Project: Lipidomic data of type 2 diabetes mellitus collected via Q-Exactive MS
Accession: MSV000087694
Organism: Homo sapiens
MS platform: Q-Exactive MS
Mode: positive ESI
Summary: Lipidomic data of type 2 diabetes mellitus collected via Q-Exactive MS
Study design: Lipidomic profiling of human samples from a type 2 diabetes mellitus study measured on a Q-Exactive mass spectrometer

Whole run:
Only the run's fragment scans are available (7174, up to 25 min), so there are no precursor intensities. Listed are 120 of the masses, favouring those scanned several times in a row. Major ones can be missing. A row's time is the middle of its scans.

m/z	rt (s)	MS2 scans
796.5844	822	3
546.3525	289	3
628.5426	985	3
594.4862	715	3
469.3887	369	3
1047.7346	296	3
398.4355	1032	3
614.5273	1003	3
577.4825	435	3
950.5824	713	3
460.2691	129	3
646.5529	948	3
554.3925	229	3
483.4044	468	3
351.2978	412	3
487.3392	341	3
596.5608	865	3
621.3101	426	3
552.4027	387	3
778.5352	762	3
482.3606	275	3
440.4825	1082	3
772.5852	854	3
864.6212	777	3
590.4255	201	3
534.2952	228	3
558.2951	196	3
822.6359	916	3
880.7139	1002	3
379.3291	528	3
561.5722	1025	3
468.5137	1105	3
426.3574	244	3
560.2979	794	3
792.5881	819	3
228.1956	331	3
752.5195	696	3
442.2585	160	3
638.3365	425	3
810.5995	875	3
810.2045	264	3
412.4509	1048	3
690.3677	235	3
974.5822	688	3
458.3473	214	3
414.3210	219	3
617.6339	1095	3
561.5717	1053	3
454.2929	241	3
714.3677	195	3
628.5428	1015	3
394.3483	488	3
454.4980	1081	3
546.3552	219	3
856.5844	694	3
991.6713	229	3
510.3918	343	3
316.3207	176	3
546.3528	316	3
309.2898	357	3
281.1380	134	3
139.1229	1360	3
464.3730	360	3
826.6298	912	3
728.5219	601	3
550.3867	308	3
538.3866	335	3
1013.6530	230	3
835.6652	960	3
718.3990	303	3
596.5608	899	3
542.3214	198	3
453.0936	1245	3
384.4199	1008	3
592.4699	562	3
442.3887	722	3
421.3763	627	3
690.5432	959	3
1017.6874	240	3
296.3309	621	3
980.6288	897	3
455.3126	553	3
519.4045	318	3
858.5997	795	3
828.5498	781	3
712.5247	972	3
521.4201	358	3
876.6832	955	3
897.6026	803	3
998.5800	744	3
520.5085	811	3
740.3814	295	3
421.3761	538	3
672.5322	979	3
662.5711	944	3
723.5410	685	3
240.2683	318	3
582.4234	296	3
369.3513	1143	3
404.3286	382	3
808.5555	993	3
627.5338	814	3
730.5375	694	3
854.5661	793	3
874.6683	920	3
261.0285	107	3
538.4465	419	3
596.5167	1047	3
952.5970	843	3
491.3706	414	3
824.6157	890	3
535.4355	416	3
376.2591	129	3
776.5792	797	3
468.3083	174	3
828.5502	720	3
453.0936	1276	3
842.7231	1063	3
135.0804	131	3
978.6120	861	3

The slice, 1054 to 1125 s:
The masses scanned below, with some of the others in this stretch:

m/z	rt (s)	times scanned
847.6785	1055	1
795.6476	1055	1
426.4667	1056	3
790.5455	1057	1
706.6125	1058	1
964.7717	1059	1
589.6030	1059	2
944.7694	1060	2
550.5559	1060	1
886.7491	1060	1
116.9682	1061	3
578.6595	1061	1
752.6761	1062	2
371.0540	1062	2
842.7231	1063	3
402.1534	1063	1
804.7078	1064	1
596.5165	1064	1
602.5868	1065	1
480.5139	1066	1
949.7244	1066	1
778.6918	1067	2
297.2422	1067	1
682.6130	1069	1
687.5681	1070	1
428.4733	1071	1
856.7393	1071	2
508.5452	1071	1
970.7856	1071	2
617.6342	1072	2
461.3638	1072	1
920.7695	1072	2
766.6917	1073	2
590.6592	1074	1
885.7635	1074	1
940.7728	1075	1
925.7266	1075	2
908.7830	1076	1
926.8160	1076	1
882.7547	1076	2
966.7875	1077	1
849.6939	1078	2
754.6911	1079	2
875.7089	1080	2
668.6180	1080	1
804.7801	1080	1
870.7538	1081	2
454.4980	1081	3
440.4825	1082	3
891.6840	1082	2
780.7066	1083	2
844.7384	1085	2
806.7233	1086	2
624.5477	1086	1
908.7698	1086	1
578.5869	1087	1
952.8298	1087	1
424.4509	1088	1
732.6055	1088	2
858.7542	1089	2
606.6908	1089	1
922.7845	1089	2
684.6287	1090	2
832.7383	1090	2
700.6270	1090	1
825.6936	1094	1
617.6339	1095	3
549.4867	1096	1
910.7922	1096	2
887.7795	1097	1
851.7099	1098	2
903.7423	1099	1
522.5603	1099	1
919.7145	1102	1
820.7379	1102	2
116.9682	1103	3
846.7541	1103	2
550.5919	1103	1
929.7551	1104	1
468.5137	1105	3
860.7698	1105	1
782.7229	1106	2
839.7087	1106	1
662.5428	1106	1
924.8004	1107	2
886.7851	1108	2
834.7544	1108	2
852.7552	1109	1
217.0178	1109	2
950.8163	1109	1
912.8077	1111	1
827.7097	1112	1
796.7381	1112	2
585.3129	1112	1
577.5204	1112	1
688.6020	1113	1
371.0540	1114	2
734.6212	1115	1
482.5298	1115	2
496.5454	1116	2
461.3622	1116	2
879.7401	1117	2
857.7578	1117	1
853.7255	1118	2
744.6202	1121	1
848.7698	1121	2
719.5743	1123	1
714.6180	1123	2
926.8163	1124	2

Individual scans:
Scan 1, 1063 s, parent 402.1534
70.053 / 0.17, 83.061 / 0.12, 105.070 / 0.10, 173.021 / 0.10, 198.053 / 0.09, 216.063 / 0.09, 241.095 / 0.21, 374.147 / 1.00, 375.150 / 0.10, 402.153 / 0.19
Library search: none. No confident formula. Low-mass fragments fit 105.070 C8H9+, 83.061 C4H7N2+.

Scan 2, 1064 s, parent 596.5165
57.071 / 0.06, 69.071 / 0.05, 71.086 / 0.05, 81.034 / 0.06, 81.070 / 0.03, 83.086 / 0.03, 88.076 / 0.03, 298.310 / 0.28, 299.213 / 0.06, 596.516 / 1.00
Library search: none. No confident formula. Low-mass fragments fit 88.076 C4H10NO+, 83.086 C6H11+, 81.070 C6H9+, 81.034 C5H5O+, 71.086 C5H11+, 69.071 C5H9+.

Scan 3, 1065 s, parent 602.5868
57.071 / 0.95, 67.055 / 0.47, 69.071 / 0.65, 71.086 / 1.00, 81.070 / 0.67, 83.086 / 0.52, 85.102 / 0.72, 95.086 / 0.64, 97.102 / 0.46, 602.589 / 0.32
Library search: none. No confident formula. Low-mass fragments fit 97.102 C7H13+, 95.086 C7H11+, 85.102 C6H13+, 83.086 C6H11+, 81.070 C6H9+, 71.086 C5H11+, 69.071 C5H9+, 67.055 C5H7+.

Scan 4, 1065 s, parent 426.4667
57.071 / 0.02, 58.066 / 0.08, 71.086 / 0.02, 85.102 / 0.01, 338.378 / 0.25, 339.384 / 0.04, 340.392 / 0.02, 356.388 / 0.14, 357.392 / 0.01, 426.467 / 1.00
Ion formula C28H60NO+; adduct and structure open.

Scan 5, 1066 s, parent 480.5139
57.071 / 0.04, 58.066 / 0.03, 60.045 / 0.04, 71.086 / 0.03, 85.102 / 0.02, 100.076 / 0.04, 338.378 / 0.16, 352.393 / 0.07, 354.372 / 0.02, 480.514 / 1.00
Ion formula C32H66NO+; adduct and structure open.

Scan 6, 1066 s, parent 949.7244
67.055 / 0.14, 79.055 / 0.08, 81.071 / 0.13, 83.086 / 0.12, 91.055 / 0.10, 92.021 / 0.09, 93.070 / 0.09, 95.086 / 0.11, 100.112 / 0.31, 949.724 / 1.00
Best ion formula, uncertain: C61H98NaO6+. Likely class: Glycerolipids.
Assigned peaks:
  67.055 C5H7+
  79.055 C6H7+
  81.071 C6H9+
  83.086 C6H11+
  91.055 C7H7+
  93.070 C7H9+
  95.086 C7H11+
  949.724 C61H98NaO6+ precursor

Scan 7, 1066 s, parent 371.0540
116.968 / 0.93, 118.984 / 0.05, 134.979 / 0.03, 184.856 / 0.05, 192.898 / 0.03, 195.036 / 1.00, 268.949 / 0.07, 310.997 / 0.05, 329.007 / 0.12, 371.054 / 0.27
Likely metal adduct ion.

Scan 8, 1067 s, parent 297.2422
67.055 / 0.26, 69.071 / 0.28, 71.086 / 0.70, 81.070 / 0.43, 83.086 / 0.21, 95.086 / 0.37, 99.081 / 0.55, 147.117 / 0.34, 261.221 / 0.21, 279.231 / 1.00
Ion formula C18H33O3+; adduct and structure open.
Assigned peaks:
  67.055 C5H7+
  69.071 C5H9+
  71.086 C5H11+
  81.070 C6H9+
  83.086 C6H11+
  95.086 C7H11+
  99.081 C6H11O+
  147.117 C11H15+

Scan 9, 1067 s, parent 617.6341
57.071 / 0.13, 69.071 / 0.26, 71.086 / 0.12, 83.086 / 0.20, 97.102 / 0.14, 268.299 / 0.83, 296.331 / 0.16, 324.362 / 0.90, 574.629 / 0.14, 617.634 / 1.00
Best ion formula, uncertain: C41H81N2O+.

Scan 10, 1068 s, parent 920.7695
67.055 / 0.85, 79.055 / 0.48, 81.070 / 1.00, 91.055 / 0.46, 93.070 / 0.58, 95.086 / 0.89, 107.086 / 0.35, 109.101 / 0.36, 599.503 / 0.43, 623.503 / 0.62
triacylglycerol; TG 56:8; C59H98O6; [M+NH4]+. Only the total of carbons and double bonds is known.
Assigned peaks:
  67.055 C5H7+
  79.055 C6H7+
  81.070 C6H9+
  91.055 C7H7+
  93.070 C7H9+
  95.086 C7H11+
  107.086 C8H11+
  109.101 C8H13+

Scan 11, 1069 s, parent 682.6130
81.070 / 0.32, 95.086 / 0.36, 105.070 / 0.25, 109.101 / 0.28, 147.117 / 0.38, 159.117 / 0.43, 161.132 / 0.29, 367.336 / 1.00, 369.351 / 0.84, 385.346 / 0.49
Best ion formula, uncertain: C45H80NO3+.
Assigned peaks:
  81.070 C6H9+
  95.086 C7H11+
  105.070 C8H9+
  109.101 C8H13+
  147.117 C11H15+
  159.117 C12H15+
  161.132 C12H17+

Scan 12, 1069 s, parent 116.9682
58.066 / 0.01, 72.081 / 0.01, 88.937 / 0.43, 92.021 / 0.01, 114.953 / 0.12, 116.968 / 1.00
Likely inorganic or metal-containing ion.

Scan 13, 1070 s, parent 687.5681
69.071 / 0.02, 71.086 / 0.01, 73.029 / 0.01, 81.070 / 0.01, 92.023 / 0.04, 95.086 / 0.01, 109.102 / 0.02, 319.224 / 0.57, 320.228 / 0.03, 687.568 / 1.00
Best ion formula, uncertain: C45H76NaO3+.

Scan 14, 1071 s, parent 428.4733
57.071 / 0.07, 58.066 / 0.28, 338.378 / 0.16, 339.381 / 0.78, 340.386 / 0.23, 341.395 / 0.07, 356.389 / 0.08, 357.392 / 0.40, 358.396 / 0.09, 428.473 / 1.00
Best ion formula, uncertain: C28H60NO+. What was isolated is the M+2 isotope of that ion.

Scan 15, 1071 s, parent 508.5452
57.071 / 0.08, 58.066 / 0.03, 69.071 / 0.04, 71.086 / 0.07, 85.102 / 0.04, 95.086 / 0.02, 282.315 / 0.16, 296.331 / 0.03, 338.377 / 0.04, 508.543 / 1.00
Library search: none. No confident formula. Low-mass fragments fit 95.086 C7H11+, 85.102 C6H13+, 71.086 C5H11+.

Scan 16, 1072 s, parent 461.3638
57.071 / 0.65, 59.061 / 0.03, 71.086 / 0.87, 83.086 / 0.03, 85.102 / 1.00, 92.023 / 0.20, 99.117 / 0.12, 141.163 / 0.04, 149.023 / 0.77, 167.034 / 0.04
Tentatively CC(C)CCCCCCCCOC(=O)c1ccccc1C(=O)OCCCCCCCC(C)C or a related isomer (C29H48O4, [M+H]+). Likely class: Benzene and substituted derivatives.
Assigned peaks:
  57.071 C4H9+
  71.086 C5H11+
  85.102 C6H13+
  99.117 C7H15+
  149.023 C8H5O3+
  167.034 C8H7O4+
Candidates for C29H48O4 [M+H]+, with the chance of each:
  CC(C)CCCCCCCCOC(=O)c1ccccc1C(=O)OCCCCCCCC(C)C, p=16%
  1-O-decyl 2-O-undecyl benzene-1,2-dicarboxylate, CCCCCCCCCCCOC(=O)c1ccccc1C(=O)OCCCCCCCCCC, p=8%
  CC(C)CCCCCCCCCCOC(=O)c1ccccc1C(=O)OCCCCCC(C)C, p=5%
  1-O-decyl 2-O-(9-methyldecyl) benzene-1,2-dicarboxylate, CCCCCCCCCCOC(=O)c1ccccc1C(=O)OCCCCCCCCC(C)C, p=4%
  2-O-(8-methylnonyl) 1-O-undecyl benzene-1,2-dicarboxylate, CCCCCCCCCCCOC(=O)c1ccccc1C(=O)OCCCCCCCC(C)C, p=3%
  something else, p=64%

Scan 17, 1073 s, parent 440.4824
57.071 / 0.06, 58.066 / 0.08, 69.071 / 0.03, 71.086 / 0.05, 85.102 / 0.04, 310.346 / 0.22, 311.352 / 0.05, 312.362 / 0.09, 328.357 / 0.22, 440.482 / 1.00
Ion formula C29H62NO+; adduct and structure open.

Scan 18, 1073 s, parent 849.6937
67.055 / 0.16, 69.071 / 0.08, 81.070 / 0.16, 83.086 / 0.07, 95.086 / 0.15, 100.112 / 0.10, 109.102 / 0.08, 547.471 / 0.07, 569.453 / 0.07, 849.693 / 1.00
Best ion formula, uncertain: C53H94NaO6+.
Assigned peaks:
  67.055 C5H7+
  69.071 C5H9+
  81.070 C6H9+
  83.086 C6H11+
  95.086 C7H11+
  109.102 C8H13+
  547.471 C33H64NaO4+
  849.693 C53H94NaO6+ precursor

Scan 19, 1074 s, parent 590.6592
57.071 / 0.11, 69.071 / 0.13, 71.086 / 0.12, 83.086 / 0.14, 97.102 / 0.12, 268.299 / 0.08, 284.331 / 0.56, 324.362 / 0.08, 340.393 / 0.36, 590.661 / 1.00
Best ion formula, uncertain: C41H84N+.

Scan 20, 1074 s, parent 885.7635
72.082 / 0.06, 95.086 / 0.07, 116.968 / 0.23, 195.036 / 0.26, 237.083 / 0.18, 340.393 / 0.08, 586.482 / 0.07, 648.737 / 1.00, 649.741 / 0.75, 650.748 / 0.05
Best ion formula, uncertain: C55H101N2O6+. Another ion of the same compound would help confirm this.

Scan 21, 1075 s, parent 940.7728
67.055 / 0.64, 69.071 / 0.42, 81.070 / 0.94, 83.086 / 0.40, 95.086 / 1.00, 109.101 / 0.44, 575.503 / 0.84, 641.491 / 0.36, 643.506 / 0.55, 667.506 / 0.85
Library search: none. No confident formula. Low-mass fragments fit 109.101 C8H13+, 95.086 C7H11+, 83.086 C6H11+, 81.070 C6H9+, 69.071 C5H9+, 67.055 C5H7+.

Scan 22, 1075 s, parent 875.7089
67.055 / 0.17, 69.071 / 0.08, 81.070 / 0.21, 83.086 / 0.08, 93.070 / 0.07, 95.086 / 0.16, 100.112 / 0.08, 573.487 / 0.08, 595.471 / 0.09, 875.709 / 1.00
Best ion formula, uncertain: C55H96NaO6+.
Assigned peaks:
  67.055 C5H7+
  69.071 C5H9+
  81.070 C6H9+
  83.086 C6H11+
  93.070 C7H9+
  95.086 C7H11+
  595.471 C37H64NaO4+
  875.709 C55H96NaO6+ precursor

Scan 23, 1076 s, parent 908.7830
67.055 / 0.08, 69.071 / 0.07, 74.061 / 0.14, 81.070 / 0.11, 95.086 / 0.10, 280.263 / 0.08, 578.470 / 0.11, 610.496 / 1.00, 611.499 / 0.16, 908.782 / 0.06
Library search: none. No confident formula. Low-mass fragments fit 95.086 C7H11+, 81.070 C6H9+, 74.061 C3H8NO+, 69.071 C5H9+, 67.055 C5H7+.

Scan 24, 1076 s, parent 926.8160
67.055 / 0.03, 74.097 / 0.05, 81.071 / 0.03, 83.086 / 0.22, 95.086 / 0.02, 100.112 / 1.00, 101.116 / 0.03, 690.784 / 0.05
Best ion formula, uncertain: C59H108NO6+.
Assigned peaks:
  83.086 C6H11+

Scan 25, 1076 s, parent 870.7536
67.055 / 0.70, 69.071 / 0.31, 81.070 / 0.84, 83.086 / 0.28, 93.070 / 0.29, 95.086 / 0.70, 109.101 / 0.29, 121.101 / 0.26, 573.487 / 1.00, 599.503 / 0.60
triacylglycerol; TG 52:5; C55H96O6; [M+NH4]+. Only the total of carbons and double bonds is known.
Assigned peaks:
  67.055 C5H7+
  69.071 C5H9+
  81.070 C6H9+
  83.086 C6H11+
  93.070 C7H9+
  95.086 C7H11+
  109.101 C8H13+
  121.101 C9H13+

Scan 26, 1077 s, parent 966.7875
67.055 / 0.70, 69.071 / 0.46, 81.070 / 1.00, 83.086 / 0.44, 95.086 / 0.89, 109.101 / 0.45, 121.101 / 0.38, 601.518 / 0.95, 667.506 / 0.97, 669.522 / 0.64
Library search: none. No confident formula. Low-mass fragments fit 121.101 C9H13+, 109.101 C8H13+, 95.086 C7H11+, 83.086 C6H11+, 81.070 C6H9+, 69.071 C5H9+, 67.055 C5H7+.

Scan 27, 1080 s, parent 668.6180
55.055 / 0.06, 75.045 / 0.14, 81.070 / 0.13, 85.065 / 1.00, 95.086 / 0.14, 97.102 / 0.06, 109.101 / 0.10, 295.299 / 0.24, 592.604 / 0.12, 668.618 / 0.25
Best ion formula, uncertain: C41H82NO5+.
Assigned peaks:
  55.055 C4H7+
  75.045 C3H7O2+
  81.070 C6H9+
  85.065 C5H9O+
  95.086 C7H11+
  97.102 C7H13+
  109.101 C8H13+
  592.604 C39H78NO2+ (C2H4O3 lost)
  668.618 C41H82NO5+ precursor

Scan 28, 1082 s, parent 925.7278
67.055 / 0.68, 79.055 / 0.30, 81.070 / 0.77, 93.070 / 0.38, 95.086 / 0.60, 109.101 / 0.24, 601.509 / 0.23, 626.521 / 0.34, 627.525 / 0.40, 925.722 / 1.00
This mass peaks at the same time as that of scan 10, and together they fit one molecule, C59H98O6, as [M+NH4]+ there and [M+Na]+ here. From this scan alone: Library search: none. No confident formula. Low-mass fragments fit 109.101 C8H13+, 95.086 C7H11+, 93.070 C7H9+, 81.070 C6H9+, 79.055 C6H7+, 67.055 C5H7+.

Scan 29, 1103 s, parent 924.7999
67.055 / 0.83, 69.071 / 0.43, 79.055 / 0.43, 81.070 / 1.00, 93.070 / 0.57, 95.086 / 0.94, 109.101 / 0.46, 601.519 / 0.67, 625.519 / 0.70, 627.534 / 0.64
Level 3: TG 56:6 | C59H102O6 | [M+NH4]+.
Assigned peaks:
  67.055 C5H7+
  69.071 C5H9+
  79.055 C6H7+
  81.070 C6H9+
  93.070 C7H9+
  95.086 C7H11+
  109.101 C8H13+
  601.519 C39H69O4+
  625.519 C41H69O4+

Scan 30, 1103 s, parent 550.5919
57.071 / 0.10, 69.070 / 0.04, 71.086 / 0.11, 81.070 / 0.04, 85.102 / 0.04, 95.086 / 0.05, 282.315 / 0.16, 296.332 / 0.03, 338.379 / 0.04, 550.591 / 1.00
Ion formula C37H76NO+; adduct and structure open.
Assigned peaks:
  57.071 C4H9+
  69.070 C5H9+
  71.086 C5H11+
  81.070 C6H9+
  85.102 C6H13+
  95.086 C7H11+
  282.315 C19H40N+
  296.332 C20H42N+
  338.379 C23H48N+
  550.591 C37H76NO+ precursor

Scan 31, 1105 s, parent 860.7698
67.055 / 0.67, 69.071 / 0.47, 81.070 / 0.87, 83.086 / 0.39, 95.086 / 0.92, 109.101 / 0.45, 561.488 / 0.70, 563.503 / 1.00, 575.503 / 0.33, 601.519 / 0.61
Lipid: TG 51:3 (C54H98O6, [M+NH4]+).
Assigned peaks:
  67.055 C5H7+
  69.071 C5H9+
  81.070 C6H9+
  83.086 C6H11+
  95.086 C7H11+
  109.101 C8H13+
  561.488 C36H65O4+
  563.503 C36H67O4+
  575.503 C37H67O4+
  601.519 C39H69O4+

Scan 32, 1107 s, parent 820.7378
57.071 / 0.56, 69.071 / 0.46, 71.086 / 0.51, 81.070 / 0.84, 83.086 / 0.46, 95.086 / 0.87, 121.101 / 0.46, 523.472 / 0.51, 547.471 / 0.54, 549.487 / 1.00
Level 3: TG 48:2 | C51H94O6 | [M+NH4]+.
Assigned peaks:
  57.071 C4H9+
  69.071 C5H9+
  71.086 C5H11+
  81.070 C6H9+
  83.086 C6H11+
  95.086 C7H11+
  121.101 C9H13+
  523.472 C33H63O4+

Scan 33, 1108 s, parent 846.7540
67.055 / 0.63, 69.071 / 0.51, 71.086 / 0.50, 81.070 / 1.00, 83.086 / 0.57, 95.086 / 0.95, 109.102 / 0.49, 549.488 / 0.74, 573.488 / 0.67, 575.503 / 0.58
Lipid: TG 50:3 (C53H96O6, [M+NH4]+). Only the total of carbons and double bonds is known.
Assigned peaks:
  67.055 C5H7+
  69.071 C5H9+
  71.086 C5H11+
  81.070 C6H9+
  83.086 C6H11+
  95.086 C7H11+
  109.102 C8H13+
  549.488 C35H65O4+
  573.488 C37H65O4+
  575.503 C37H67O4+

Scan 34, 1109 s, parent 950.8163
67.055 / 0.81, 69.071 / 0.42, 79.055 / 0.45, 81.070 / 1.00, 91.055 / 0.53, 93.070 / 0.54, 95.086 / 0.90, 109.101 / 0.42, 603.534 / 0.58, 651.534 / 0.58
Lipid: TG 58:7 (C61H104O6, [M+NH4]+). Sum composition; the individual chains are not resolved.
Assigned peaks:
  67.055 C5H7+
  69.071 C5H9+
  79.055 C6H7+
  81.070 C6H9+
  91.055 C7H7+
  93.070 C7H9+
  95.086 C7H11+
  109.101 C8H13+
  651.534 C43H71O4+

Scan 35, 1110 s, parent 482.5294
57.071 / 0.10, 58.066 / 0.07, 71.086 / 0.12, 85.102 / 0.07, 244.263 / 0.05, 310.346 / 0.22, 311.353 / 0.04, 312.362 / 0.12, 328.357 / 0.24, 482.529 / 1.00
Ion formula C32H68NO+; adduct and structure open.
Assigned peaks:
  57.071 C4H9+
  58.066 C3H8N+
  71.086 C5H11+
  85.102 C6H13+
  328.357 C21H46NO+
  482.529 C32H68NO+ precursor

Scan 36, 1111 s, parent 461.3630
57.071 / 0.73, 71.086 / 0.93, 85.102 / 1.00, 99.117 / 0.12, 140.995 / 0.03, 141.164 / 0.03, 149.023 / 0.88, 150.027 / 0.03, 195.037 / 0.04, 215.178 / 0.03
Tentatively CC(C)CCCCCCCCOC(=O)c1ccccc1C(=O)OCCCCCCCC(C)C or a related isomer (C29H48O4, [M+H]+). Likely class: Benzene and substituted derivatives.
Assigned peaks:
  57.071 C4H9+
  71.086 C5H11+
  85.102 C6H13+
  99.117 C7H15+
  149.023 C8H5O3+
Candidates for C29H48O4 [M+H]+, with the chance of each:
  CC(C)CCCCCCCCOC(=O)c1ccccc1C(=O)OCCCCCCCC(C)C, p=16%
  1-O-decyl 2-O-undecyl benzene-1,2-dicarboxylate, CCCCCCCCCCCOC(=O)c1ccccc1C(=O)OCCCCCCCCCC, p=8%
  CC(C)CCCCCCCCCCOC(=O)c1ccccc1C(=O)OCCCCCC(C)C, p=5%
  1-O-decyl 2-O-(9-methyldecyl) benzene-1,2-dicarboxylate, CCCCCCCCCCOC(=O)c1ccccc1C(=O)OCCCCCCCCC(C)C, p=4%
  2-O-(8-methylnonyl) 1-O-undecyl benzene-1,2-dicarboxylate, CCCCCCCCCCCOC(=O)c1ccccc1C(=O)OCCCCCCCC(C)C, p=3%
  something else, p=64%

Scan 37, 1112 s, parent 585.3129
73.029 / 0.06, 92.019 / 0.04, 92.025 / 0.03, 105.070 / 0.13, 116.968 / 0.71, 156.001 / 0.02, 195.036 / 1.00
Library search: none. No confident formula. Low-mass fragments fit 105.070 C8H9+, 73.029 C3H5O2+.

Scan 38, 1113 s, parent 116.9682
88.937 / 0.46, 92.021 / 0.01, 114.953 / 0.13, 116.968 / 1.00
Likely inorganic or metal-containing ion.

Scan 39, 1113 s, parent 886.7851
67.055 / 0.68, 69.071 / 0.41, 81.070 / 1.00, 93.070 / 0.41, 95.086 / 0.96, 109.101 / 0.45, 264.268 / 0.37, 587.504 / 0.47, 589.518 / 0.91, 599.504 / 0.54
[M+NH4]+ of TG 53:4, C56H100O6 (rule-based lipid annotation).
Assigned peaks:
  67.055 C5H7+
  69.071 C5H9+
  81.070 C6H9+
  93.070 C7H9+
  95.086 C7H11+
  109.101 C8H13+
  587.504 C38H67O4+
  599.504 C39H67O4+

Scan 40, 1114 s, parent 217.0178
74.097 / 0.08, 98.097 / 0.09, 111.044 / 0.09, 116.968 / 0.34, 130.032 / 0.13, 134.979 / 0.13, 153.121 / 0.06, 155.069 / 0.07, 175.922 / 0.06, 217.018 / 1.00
Likely inorganic or metal-containing ion. This scan alone may not settle the call.

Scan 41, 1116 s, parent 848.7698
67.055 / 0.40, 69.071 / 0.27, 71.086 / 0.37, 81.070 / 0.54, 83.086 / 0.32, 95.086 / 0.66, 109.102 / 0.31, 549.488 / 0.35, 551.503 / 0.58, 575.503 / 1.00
Level 3: TG 50:2 | C53H98O6 | [M+NH4]+.
Assigned peaks:
  67.055 C5H7+
  69.071 C5H9+
  71.086 C5H11+
  81.070 C6H9+
  83.086 C6H11+
  95.086 C7H11+
  109.102 C8H13+
  549.488 C35H65O4+
  551.503 C35H67O4+
  575.503 C37H67O4+

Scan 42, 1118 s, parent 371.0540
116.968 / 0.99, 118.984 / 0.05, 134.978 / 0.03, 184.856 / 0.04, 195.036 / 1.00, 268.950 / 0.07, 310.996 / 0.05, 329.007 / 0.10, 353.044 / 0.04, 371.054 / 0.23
Likely metal adduct ion.

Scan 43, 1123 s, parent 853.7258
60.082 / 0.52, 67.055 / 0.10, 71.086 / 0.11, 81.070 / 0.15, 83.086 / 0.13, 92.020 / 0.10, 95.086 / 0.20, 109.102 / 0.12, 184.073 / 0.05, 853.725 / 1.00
Appears at about the same time as scan 41, and together they fit one molecule, C53H98O6, as [M+NH4]+ there and [M+Na]+ here. The ion is then C53H98NaO6+.
Assigned peaks:
  67.055 C5H7+
  71.086 C5H11+
  81.070 C6H9+
  83.086 C6H11+
  95.086 C7H11+
  109.102 C8H13+
  853.725 C53H98NaO6+ precursor

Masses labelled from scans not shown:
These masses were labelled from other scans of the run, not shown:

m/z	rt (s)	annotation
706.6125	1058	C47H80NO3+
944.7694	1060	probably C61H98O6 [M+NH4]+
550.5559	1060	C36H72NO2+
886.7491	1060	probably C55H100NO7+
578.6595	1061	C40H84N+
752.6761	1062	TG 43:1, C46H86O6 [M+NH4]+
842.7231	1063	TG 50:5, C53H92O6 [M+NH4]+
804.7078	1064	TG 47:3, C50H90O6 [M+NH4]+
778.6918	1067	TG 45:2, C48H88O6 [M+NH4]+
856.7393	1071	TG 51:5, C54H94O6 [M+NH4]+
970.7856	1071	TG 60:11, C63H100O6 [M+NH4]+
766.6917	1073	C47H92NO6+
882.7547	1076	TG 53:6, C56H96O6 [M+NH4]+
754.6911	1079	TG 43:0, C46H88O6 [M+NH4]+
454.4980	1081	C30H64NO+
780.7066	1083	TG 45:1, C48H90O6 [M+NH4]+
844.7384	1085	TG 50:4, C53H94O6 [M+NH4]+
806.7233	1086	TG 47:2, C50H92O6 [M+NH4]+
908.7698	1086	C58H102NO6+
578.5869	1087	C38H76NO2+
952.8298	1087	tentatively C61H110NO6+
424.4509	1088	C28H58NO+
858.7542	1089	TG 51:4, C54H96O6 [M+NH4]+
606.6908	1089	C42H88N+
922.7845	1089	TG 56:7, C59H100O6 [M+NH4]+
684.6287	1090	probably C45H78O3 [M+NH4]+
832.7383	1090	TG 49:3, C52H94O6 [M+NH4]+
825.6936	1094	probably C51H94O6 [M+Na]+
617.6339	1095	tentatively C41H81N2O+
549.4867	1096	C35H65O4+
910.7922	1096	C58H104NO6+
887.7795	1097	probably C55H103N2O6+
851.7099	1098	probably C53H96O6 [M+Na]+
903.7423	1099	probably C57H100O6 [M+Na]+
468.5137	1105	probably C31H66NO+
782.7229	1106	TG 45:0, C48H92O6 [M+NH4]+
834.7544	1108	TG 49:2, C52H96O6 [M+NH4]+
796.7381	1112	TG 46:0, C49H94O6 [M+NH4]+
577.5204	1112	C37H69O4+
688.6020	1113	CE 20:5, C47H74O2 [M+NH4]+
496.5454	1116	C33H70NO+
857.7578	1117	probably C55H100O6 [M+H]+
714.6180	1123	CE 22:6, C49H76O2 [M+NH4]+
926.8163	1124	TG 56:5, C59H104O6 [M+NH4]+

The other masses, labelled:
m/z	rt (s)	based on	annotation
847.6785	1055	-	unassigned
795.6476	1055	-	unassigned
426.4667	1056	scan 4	probably C28H60NO+
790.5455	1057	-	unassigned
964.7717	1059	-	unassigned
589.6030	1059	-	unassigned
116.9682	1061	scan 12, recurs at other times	probably an inorganic or metal-containing ion (perhaps background, or a peak's tail)
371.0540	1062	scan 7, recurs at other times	probably a metal adduct ion (perhaps background, or a peak's tail)
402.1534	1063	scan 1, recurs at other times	unassigned (perhaps background, or a peak's tail)
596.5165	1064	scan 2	unassigned
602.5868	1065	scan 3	unassigned
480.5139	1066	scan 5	probably C32H66NO+
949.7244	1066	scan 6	tentatively C61H98NaO6+
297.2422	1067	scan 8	C18H33O3+
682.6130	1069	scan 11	tentatively C45H80NO3+
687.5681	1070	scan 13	tentatively C45H76NaO3+
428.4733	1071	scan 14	perhaps an isotope peak of C28H60NO+
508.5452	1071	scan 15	unassigned
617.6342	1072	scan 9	tentatively C41H81N2O+
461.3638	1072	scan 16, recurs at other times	tentatively CC(C)CCCCCCCCOC(=O)c1ccccc1C(=O)OCCCCCCCC(C)C or an isomer, C29H48O4 [M+H]+, usually a lab contaminant (perhaps background, or a peak's tail)
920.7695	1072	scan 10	TG 56:8, C59H98O6 [M+NH4]+
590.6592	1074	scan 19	tentatively C41H84N+
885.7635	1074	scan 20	tentatively C55H101N2O6+
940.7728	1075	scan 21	unassigned
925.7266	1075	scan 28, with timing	probably [M+Na]+ of the molecule that gives 920.7695 (TG 56:8)
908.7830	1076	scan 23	unassigned
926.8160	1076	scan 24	tentatively C59H108NO6+
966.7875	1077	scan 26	unassigned
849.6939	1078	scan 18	tentatively C53H94NaO6+
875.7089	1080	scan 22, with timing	probably [M+Na]+ of the molecule that gives 870.7538 (TG 52:5)
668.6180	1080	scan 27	tentatively C41H82NO5+
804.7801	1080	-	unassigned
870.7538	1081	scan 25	TG 52:5, C55H96O6 [M+NH4]+
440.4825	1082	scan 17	probably C29H62NO+
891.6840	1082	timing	probably [M+K]+ of the molecule that gives 870.7538 (TG 52:5)
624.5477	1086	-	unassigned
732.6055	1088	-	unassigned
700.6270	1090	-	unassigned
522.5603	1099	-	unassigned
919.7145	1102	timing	probably [M+K]+ of the molecule that gives 903.7423 (C57H100O6)
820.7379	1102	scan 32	TG 48:2, C51H94O6 [M+NH4]+
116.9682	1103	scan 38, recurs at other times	probably an inorganic or metal-containing ion (perhaps background, or a peak's tail)
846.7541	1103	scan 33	TG 50:3, C53H96O6 [M+NH4]+
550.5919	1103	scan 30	C37H76NO+
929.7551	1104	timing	probably [M+Na]+ of the molecule that gives 924.8004 (TG 56:6)
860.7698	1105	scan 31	TG 51:3, C54H98O6 [M+NH4]+
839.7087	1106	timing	probably [M+Na]+ of the molecule that gives 834.7544 (TG 49:2)
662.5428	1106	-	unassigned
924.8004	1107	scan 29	TG 56:6, C59H102O6 [M+NH4]+
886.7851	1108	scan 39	TG 53:4, C56H100O6 [M+NH4]+
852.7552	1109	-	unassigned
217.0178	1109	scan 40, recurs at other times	probably an inorganic or metal-containing ion (perhaps background, or a peak's tail)
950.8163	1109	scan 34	TG 58:7, C61H104O6 [M+NH4]+
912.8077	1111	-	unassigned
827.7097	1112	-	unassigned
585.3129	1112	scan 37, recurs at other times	unassigned (perhaps background, or a peak's tail)
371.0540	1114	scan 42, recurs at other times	probably a metal adduct ion (perhaps background, or a peak's tail)
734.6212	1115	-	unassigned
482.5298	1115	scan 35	C32H68NO+
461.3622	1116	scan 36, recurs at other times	tentatively CC(C)CCCCCCCCOC(=O)c1ccccc1C(=O)OCCCCCCCC(C)C or an isomer, C29H48O4 [M+H]+, usually a lab contaminant (perhaps background, or a peak's tail)
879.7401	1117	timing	probably [M+Na]+ of the molecule that gives 857.7578 (C55H100O6)
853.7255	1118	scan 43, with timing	probably [M+Na]+ of the molecule that gives 848.7698 (TG 50:2)
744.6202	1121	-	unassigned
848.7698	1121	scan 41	TG 50:2, C53H98O6 [M+NH4]+
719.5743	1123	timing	probably [M+Na]+ of the molecule that gives 714.6180 (CE 22:6)

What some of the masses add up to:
- At 1072 s, 2 masses probably come from one molecule, TG 56:8 (C59H98O6): 920.7695 [M+NH4]+ and 925.7266 [M+Na]+.
- At 1081 s, 3 masses probably come from one molecule, TG 52:5 (C55H96O6): 870.7538 [M+NH4]+, 875.7089 [M+Na]+ and 891.6840 [M+K]+.
- At 1099 s, 2 masses probably come from one molecule, C57H100O6: 903.7423 [M+Na]+ and 919.7145 [M+K]+.
- At 1107 s, 2 masses probably come from one molecule, TG 56:6 (C59H102O6): 924.8004 [M+NH4]+ and 929.7551 [M+Na]+.
- At 1108 s, 2 masses probably come from one molecule, TG 49:2 (C52H96O6): 834.7544 [M+NH4]+ and 839.7087 [M+Na]+.
- At 1117 s, 2 masses probably come from one molecule, C55H100O6: 857.7578 [M+H]+ and 879.7401 [M+Na]+.
- At 1121 s, 2 masses probably come from one molecule, TG 50:2 (C53H98O6): 848.7698 [M+NH4]+ and 853.7255 [M+Na]+.
- At 1123 s, 2 masses probably come from one molecule, CE 22:6 (C49H76O2): 714.6180 [M+NH4]+ and 719.5743 [M+Na]+.